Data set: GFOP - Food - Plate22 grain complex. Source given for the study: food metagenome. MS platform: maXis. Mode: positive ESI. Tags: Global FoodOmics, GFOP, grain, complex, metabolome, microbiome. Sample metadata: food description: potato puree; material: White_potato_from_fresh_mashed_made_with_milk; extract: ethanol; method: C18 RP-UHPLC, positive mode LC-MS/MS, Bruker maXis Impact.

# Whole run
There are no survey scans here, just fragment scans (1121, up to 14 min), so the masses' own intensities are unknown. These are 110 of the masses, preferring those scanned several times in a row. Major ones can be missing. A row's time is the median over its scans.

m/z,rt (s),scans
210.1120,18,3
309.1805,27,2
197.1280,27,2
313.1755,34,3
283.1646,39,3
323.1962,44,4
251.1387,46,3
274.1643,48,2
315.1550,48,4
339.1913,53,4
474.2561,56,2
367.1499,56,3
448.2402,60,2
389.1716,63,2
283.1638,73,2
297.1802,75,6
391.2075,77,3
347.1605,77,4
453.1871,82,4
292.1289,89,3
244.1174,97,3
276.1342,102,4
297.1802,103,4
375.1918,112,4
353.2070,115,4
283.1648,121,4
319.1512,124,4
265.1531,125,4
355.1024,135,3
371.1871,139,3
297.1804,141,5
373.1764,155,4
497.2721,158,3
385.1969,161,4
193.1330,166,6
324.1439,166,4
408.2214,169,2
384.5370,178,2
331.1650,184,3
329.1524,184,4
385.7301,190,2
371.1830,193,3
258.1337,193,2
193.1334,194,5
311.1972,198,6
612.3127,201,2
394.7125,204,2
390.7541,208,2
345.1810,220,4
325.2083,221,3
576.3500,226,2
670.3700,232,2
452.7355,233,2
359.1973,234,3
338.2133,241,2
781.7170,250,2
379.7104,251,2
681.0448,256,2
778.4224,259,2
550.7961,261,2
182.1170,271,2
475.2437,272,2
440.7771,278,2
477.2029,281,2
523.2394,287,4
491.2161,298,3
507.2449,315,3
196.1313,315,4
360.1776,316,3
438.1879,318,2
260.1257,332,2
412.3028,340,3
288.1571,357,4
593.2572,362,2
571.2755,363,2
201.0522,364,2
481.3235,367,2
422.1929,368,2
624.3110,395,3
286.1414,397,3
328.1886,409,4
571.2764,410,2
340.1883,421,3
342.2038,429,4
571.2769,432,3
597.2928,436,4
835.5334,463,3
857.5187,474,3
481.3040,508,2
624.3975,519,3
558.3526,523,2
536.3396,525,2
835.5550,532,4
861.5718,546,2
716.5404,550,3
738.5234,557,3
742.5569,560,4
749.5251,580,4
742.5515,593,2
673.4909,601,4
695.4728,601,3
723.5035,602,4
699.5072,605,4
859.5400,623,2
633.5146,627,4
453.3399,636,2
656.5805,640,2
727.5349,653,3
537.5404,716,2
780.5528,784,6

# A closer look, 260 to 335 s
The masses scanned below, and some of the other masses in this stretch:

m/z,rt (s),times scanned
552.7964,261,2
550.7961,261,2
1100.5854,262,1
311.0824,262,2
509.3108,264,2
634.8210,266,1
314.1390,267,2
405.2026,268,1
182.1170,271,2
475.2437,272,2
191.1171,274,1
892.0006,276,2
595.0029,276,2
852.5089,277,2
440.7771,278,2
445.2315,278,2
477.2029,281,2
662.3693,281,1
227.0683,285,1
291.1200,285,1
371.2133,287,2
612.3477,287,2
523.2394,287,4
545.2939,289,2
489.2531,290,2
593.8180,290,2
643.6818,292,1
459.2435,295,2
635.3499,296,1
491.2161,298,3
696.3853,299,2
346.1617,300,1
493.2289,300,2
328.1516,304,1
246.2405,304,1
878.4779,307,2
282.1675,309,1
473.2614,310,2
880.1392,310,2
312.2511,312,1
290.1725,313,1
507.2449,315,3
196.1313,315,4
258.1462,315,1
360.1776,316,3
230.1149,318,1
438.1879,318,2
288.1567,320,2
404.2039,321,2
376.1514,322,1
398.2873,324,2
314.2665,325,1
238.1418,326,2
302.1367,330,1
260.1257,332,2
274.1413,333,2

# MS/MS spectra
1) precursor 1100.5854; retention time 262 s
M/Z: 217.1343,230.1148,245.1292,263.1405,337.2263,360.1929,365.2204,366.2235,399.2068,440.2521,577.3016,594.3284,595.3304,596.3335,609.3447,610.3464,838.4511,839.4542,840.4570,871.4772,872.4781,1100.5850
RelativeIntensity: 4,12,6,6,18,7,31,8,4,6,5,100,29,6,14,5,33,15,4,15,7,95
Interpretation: The ion is C55H78N11O13+. Estimated probability 0.98. Class: Carboxylic acids and derivatives.

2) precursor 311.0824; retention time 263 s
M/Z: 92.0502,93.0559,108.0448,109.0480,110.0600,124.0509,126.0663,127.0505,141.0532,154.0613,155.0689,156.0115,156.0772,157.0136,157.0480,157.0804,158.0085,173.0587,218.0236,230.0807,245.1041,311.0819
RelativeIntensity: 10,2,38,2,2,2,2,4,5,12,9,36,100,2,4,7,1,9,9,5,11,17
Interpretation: [M+H]+ of C12H14N4O4S; best candidate, uncertain: Sulfadimethoxine, COc1cc(NS(=O)(=O)c2ccc(N)cc2)nc(OC)n1. A better scan would help confirm this. Estimated probability 0.63.
Assigned peaks:
  92.0502 C6H6N+
  108.0448 C6H6NO+
  127.0505 C5H7N2O2+
  141.0532 C7H9O3+
  154.0613 C6H8N3O2+
  155.0689 C8H11O3+
  156.0115 C6H6NO2S+
  156.0772 C6H10N3O2+
  157.0480 C7H9O4+
  245.1041 C12H13N4O2+
  311.0819 C12H15N4O4S+ (precursor)
Candidates for C12H14N4O4S [M+H]+, with the chance of each:
  Sulfadimethoxine, COc1cc(NS(=O)(=O)c2ccc(N)cc2)nc(OC)n1: 63%
  sulphamoprine, COc1cc(OC)nc(NS(=O)(=O)c2ccc(N)cc2)n1: 7%
  Sulfadoxine, COc1ncnc(NS(=O)(=O)c2ccc(N)cc2)c1OC: 4%
  other: 26%

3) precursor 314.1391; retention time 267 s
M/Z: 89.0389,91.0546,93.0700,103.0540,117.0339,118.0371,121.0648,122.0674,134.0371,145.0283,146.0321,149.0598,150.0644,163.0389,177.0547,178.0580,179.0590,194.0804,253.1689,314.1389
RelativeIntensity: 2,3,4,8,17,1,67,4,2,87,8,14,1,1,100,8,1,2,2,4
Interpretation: The ion is C18H20NO4+. Estimated probability 0.95. Class: Phenols. A better scan would help confirm this.
Assigned peaks:
  103.0540 C8H7+
  117.0339 C8H5O+
  121.0648 C8H9O+
  145.0283 C9H5O2+
  149.0598 C9H9O2+
  177.0547 C10H9O3+
  314.1389 C18H20NO4+ (precursor)

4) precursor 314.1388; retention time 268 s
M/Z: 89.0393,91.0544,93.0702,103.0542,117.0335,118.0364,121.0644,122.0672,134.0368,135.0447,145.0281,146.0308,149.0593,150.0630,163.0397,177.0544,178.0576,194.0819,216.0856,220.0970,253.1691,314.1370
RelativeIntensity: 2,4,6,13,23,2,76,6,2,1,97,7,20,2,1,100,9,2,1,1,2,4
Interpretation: The ion is C18H20NO4+. Estimated probability 0.97. Class: Phenols. A better scan would help confirm this.
Assigned peaks:
  91.0544 C7H7+
  93.0702 C7H9+
  103.0542 C8H7+
  117.0335 C8H5O+
  121.0644 C8H9O+
  145.0281 C9H5O2+
  149.0593 C9H9O2+
  177.0544 C10H9O3+
  314.1370 C18H20NO4+ (precursor)

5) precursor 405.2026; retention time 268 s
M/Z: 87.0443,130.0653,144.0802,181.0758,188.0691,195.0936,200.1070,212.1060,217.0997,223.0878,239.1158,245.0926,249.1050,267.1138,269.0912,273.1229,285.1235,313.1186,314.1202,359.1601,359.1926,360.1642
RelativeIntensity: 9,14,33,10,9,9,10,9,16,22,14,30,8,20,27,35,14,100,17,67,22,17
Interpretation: Tentative composition C21H29N2O6+. Estimated probability 0.56.
Assigned peaks:
  87.0443 C4H7O2+
  130.0653 C9H8N+
  144.0802 C10H10N+
  181.0758 C12H9N2+
  188.0691 C11H10NO2+
  200.1070 C13H14NO+
  212.1060 C14H14NO+
  217.0997 C17H13+
  239.1158 C15H15N2O+
  249.1050 C9H17N2O6+
  273.1229 C15H17N2O3+
  285.1235 C16H17N2O3+
  359.1601 C19H23N2O5+
  359.1926 C20H27N2O4+
Candidates for C21H28N2O6 [M+H]+, with the chance of each:
  CCOC(=O)c1[nH]c(Cc2[nH]c(C)c(C)c2C(=O)OCC)c(C(=O)OCC)c1C: 19%
  CCOC(=O)c1[nH]c(C)c(Cc2[nH]c(C(=O)OCC)c(C)c2C(=O)OCC)c1C: 5%
  CCOC(=O)c1[nH]c(Cc2c(C)[nH]c(C)c2C(=O)OCC)c(C(=O)OCC)c1C: 4%
  other: 72%

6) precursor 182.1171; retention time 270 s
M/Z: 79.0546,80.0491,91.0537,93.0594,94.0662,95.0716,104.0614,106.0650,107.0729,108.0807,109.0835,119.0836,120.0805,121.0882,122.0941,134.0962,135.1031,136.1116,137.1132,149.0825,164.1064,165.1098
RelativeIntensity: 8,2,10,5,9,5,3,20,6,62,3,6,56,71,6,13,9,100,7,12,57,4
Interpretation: Likely formula C10H15NO2 ([M+H]+, ion C10H16NO2+). Estimated probability 0.98.
Assigned peaks:
  79.0546 C6H7+
  91.0537 C7H7+
  94.0662 C6H8N+
  106.0650 C7H8N+
  108.0807 C7H10N+
  119.0836 C9H11+
  120.0805 C8H10N+
  134.0962 C9H12N+
  136.1116 C9H14N+
  164.1064 C10H14NO+

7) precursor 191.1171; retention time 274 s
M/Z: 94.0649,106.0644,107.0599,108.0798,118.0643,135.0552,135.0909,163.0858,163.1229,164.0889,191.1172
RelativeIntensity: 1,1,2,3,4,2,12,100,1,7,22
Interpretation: Likely formula C11H14N2O ([M+H]+, ion C11H15N2O+). Estimated probability 0.87.
Assigned peaks:
  135.0909 C8H11N2+
  163.0858 C9H11N2O+
  191.1172 C11H15N2O+ (precursor)

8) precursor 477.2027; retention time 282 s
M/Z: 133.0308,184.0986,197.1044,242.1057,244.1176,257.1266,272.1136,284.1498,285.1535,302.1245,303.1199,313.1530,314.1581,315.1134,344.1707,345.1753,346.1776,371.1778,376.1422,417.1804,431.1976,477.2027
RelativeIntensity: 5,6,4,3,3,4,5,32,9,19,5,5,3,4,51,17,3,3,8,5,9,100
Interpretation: Tentative composition C25H30N2NaO6+. Another ion of the same compound would help confirm this. Estimated probability 0.58.
Assigned peaks:
  244.1176 C11H18NO5+
  272.1136 C12H18NO6+
  284.1498 C14H22NO5+
  477.2027 C25H30N2NaO6+ (precursor)

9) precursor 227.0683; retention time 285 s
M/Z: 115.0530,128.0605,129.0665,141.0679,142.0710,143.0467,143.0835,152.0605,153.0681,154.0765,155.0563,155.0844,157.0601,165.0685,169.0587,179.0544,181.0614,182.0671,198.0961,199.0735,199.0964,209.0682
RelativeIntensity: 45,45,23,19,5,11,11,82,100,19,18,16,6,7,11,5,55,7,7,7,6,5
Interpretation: The ion is C14H11O3+. Estimated probability 0.90.
Assigned peaks:
  115.0530 C9H7+
  141.0679 C11H9+
  143.0467 C10H7O+
  143.0835 C11H11+
  153.0681 C12H9+
  155.0844 C12H11+
  165.0685 C13H9+
  199.0735 C13H11O2+
Candidates for C14H10O3 [M+H]+, with the chance of each:
  Dithranol, O=C1c2c(O)cccc2Cc2cccc(O)c21: 18%
  other: 82%

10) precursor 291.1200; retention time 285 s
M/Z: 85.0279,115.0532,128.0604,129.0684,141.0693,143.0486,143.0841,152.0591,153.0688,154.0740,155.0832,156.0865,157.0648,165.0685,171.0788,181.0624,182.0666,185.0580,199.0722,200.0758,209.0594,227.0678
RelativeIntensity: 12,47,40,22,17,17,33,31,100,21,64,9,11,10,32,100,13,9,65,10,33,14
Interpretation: Tentative composition C16H19O5+. Estimated probability 0.60.
Assigned peaks:
  85.0279 C4H5O2+
  115.0532 C9H7+
  129.0684 C10H9+
  141.0693 C11H9+
  143.0486 C10H7O+
  143.0841 C11H11+
  153.0688 C12H9+
  155.0832 C12H11+
  157.0648 C11H9O+
  165.0685 C13H9+
  171.0788 C12H11O+
  181.0624 C13H9O+
  185.0580 C12H9O2+
  199.0722 C13H11O2+
  209.0594 C14H9O2+
  227.0678 C14H11O3+

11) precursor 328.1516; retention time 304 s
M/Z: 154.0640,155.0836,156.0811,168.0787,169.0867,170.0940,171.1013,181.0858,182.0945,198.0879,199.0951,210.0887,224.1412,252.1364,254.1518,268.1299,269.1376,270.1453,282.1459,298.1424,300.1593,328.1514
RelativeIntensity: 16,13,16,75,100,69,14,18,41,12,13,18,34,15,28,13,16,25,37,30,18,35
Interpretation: Tentative composition C19H22NO4+. Estimated probability 0.55.
Assigned peaks:
  154.0640 C11H8N+
  155.0836 C12H11+
  156.0811 C11H10N+
  168.0787 C12H10N+
  169.0867 C9H13O3+
  170.0940 C12H12N+
  171.1013 C9H15O3+
  181.0858 C10H13O3+
  182.0945 C13H12N+
  199.0951 C10H15O4+
  210.0887 C14H12NO+
  224.1412 C16H18N+
  252.1364 C17H18NO+
  254.1518 C17H20NO+
  268.1299 C17H18NO2+
  270.1453 C17H20NO2+
  282.1459 C18H20NO2+
  298.1424 C18H20NO3+
  300.1593 C18H22NO3+
  328.1514 C19H22NO4+ (precursor)
Candidates for C19H21NO4 [M+H]+, with the chance of each:
  CCOC(=O)c1c(C)nc(C)c(C(=O)OCC)c1-c1ccccc1: 14%
  other: 86%

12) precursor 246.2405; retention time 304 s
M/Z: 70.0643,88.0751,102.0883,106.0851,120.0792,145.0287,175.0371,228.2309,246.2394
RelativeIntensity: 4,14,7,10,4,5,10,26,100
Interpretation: The ion is C14H32NO2+. Estimated probability 1.00.
Assigned peaks:
  228.2309 C14H30NO+
  246.2394 C14H32NO2+ (precursor)

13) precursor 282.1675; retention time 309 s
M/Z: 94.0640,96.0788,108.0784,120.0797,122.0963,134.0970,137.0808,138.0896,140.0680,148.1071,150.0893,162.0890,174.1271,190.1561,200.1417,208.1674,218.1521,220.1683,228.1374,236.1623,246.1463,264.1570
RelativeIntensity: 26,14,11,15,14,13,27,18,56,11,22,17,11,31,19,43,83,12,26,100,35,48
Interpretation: Tentative composition C15H24NO4+. Estimated probability 0.53.
Assigned peaks:
  94.0640 C6H8N+
  96.0788 C6H10N+
  120.0797 C8H10N+
  122.0963 C8H12N+
  134.0970 C9H12N+
  137.0808 C5H13O4+
  138.0896 C8H12NO+
  150.0893 C9H12NO+
  162.0890 C10H12NO+
  174.1271 C12H16N+
  200.1417 C14H18N+
  208.1674 C13H22NO+
  218.1521 C14H20NO+
  220.1683 C14H22NO+
  228.1374 C15H18NO+
  236.1623 C14H22NO2+
  246.1463 C15H20NO2+
  264.1570 C15H22NO3+

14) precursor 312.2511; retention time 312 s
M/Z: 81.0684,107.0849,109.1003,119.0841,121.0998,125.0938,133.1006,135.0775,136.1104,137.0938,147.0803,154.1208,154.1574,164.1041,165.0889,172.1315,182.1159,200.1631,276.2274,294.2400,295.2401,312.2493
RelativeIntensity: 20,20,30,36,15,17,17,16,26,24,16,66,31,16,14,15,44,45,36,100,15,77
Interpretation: Tentative composition C18H34NO3+. Estimated probability 0.74.
Assigned peaks:
  81.0684 C6H9+
  107.0849 C8H11+
  109.1003 C8H13+
  119.0841 C9H11+
  121.0998 C9H13+
  125.0938 C8H13O+
  133.1006 C10H13+
  136.1104 C9H14N+
  137.0938 C9H13O+
  147.0803 C10H11O+
  154.1208 C9H16NO+
  154.1574 C10H20N+
  165.0889 C10H13O2+
  172.1315 C9H18NO2+
  182.1159 C10H16NO2+
  200.1631 C11H22NO2+
  294.2400 C18H32NO2+
  312.2493 C18H34NO3+ (precursor)

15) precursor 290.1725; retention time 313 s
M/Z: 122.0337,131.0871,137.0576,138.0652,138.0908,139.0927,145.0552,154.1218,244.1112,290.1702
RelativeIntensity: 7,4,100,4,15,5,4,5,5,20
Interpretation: The ion is C17H24NO3+. Estimated probability 0.99. Class: Phenols.
Assigned peaks:
  137.0576 C8H9O2+
  138.0908 C8H12NO+
  154.1218 C9H16NO+

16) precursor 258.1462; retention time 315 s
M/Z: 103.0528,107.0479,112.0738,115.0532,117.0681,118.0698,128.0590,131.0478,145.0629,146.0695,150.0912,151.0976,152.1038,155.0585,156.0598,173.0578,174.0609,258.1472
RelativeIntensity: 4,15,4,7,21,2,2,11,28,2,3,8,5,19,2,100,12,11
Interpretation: The ion is C16H20NO2+. Estimated probability 1.00.
Assigned peaks:
  107.0479 C7H7O+
  112.0738 C6H10NO+
  115.0532 C9H7+
  117.0681 C9H9+
  131.0478 C9H7O+
  145.0629 C10H9O+
  173.0578 C11H9O2+
  258.1472 C16H20NO2+ (precursor)

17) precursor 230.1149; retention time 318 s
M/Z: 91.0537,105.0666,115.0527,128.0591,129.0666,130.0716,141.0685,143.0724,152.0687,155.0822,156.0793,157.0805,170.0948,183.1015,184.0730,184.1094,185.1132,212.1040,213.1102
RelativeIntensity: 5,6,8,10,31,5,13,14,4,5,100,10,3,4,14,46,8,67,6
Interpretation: Likely formula C14H15NO2 ([M+H]+, ion C14H16NO2+). Estimated probability 0.95.
Assigned peaks:
  91.0537 C7H7+
  115.0527 C9H7+
  141.0685 C11H9+
  156.0793 C11H10N+
  184.1094 C13H14N+
  212.1040 C14H14NO+

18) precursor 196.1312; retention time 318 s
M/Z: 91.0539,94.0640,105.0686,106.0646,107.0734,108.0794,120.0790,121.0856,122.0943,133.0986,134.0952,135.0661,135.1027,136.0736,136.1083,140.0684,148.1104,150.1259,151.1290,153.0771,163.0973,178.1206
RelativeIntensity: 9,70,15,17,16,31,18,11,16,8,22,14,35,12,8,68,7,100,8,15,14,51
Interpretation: The ion is C11H18NO2+. Estimated probability 0.99.
Assigned peaks:
  91.0539 C7H7+
  94.0640 C6H8N+
  105.0686 C8H9+
  106.0646 C7H8N+
  108.0794 C7H10N+
  120.0790 C8H10N+
  122.0943 C8H12N+
  134.0952 C9H12N+
  136.0736 C8H10NO+
  140.0684 C7H10NO2+
  148.1104 C10H14N+
  150.1259 C10H16N+
  178.1206 C11H16NO+

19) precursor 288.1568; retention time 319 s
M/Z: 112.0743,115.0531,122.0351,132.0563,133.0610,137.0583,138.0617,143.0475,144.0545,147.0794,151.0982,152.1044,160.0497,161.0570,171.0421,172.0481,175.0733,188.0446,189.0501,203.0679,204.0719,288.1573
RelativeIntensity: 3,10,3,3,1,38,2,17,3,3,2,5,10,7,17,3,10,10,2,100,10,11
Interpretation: The ion is C17H22NO3+. Estimated probability 1.00. Class: Phenols.
Assigned peaks:
  115.0531 C9H7+
  137.0583 C8H9O2+
  143.0475 C10H7O+
  171.0421 C11H7O2+
  175.0733 C11H11O2+
  203.0679 C12H11O3+
  288.1573 C17H22NO3+ (precursor)

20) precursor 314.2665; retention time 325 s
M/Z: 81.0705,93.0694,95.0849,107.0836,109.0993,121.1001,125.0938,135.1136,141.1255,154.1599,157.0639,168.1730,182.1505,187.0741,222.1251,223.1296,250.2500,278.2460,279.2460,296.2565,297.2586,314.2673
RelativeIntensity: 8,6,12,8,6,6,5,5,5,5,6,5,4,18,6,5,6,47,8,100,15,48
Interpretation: Likely formula C18H35NO3 ([M+H]+, ion C18H36NO3+). Estimated probability 0.81.
Assigned peaks:
  81.0705 C6H9+
  93.0694 C7H9+
  95.0849 C7H11+
  107.0836 C8H11+
  109.0993 C8H13+
  121.1001 C9H13+
  125.0938 C8H13O+
  141.1255 C9H17O+
  154.1599 C10H20N+
  168.1730 C11H22N+
  250.2500 C17H32N+
  278.2460 C18H32NO+
  296.2565 C18H34NO2+
  314.2673 C18H36NO3+ (precursor)

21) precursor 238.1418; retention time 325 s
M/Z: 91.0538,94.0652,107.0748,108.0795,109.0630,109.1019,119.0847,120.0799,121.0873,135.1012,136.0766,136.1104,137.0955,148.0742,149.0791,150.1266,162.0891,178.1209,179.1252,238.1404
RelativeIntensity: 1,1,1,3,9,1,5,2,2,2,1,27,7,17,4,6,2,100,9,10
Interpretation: Tentative composition C13H20NO3+. A better scan would help confirm this. Estimated probability 0.73.
Assigned peaks:
  109.0630 C7H9O+
  119.0847 C9H11+
  136.1104 C9H14N+
  137.0955 C9H13O+
  148.0742 C9H10NO+
  150.1266 C10H16N+
  178.1209 C11H16NO+
  238.1404 C13H20NO3+ (precursor)

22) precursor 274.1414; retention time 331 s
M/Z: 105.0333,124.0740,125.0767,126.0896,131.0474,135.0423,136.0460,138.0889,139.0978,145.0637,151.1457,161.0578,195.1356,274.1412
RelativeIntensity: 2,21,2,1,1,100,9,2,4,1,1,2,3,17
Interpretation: Likely Piperamide-C5:1, O=C(C=CCCc1ccc2c(c1)OCO2)N1CCCC1 (C16H19NO3, [M+H]+). Estimated probability 0.71. Class: Benzodioxoles.
Assigned peaks:
  124.0740 C7H10NO+ (*C=CC(=O)N1CCCC1)
  135.0423 C8H7O2+ methylenedioxybenzyl or methoxybenzoyl
  274.1412 C16H20NO3+ (precursor)
Candidates for C16H19NO3 [M+H]+, with the chance of each:
  Piperamide-C5:1, O=C(C=CCCc1ccc2c(c1)OCO2)N1CCCC1: 71%
  other: 29%

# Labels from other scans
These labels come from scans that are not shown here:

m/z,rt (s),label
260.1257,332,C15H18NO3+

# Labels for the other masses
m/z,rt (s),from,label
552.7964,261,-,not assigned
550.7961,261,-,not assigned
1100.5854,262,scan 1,C55H78N11O13+
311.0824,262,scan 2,"tentatively Sulfadimethoxine, C12H14N4O4S [M+H]+, often an added standard"
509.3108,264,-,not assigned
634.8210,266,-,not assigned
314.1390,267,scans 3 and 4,probably C18H20NO4+
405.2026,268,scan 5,tentatively C21H29N2O6+
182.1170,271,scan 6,probably C10H15NO2 [M+H]+
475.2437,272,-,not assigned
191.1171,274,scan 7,probably C11H14N2O [M+H]+
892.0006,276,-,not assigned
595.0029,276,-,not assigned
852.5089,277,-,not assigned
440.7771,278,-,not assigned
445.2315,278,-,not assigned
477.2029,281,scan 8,tentatively C25H30N2NaO6+
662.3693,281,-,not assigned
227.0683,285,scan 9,C14H11O3+
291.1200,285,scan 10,tentatively C16H19O5+
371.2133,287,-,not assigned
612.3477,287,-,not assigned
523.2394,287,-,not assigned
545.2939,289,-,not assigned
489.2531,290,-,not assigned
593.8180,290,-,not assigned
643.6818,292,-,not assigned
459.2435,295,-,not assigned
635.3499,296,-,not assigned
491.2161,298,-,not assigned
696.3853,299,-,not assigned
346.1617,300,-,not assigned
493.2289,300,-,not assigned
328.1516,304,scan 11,tentatively C19H22NO4+
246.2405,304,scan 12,C14H32NO2+
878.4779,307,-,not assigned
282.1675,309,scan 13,tentatively C15H24NO4+
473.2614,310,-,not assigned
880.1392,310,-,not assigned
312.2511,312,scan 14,tentatively C18H34NO3+
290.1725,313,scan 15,C17H24NO3+
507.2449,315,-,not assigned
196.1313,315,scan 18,C11H18NO2+
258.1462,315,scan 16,C16H20NO2+
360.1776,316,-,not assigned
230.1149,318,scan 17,probably C14H15NO2 [M+H]+
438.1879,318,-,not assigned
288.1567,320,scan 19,C17H22NO3+
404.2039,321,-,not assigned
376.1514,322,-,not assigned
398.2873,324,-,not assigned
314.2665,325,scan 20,probably C18H35NO3 [M+H]+
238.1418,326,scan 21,tentatively C13H20NO3+
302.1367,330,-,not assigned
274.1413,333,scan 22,"likely Piperamide-C5:1, C16H19NO3 [M+H]+"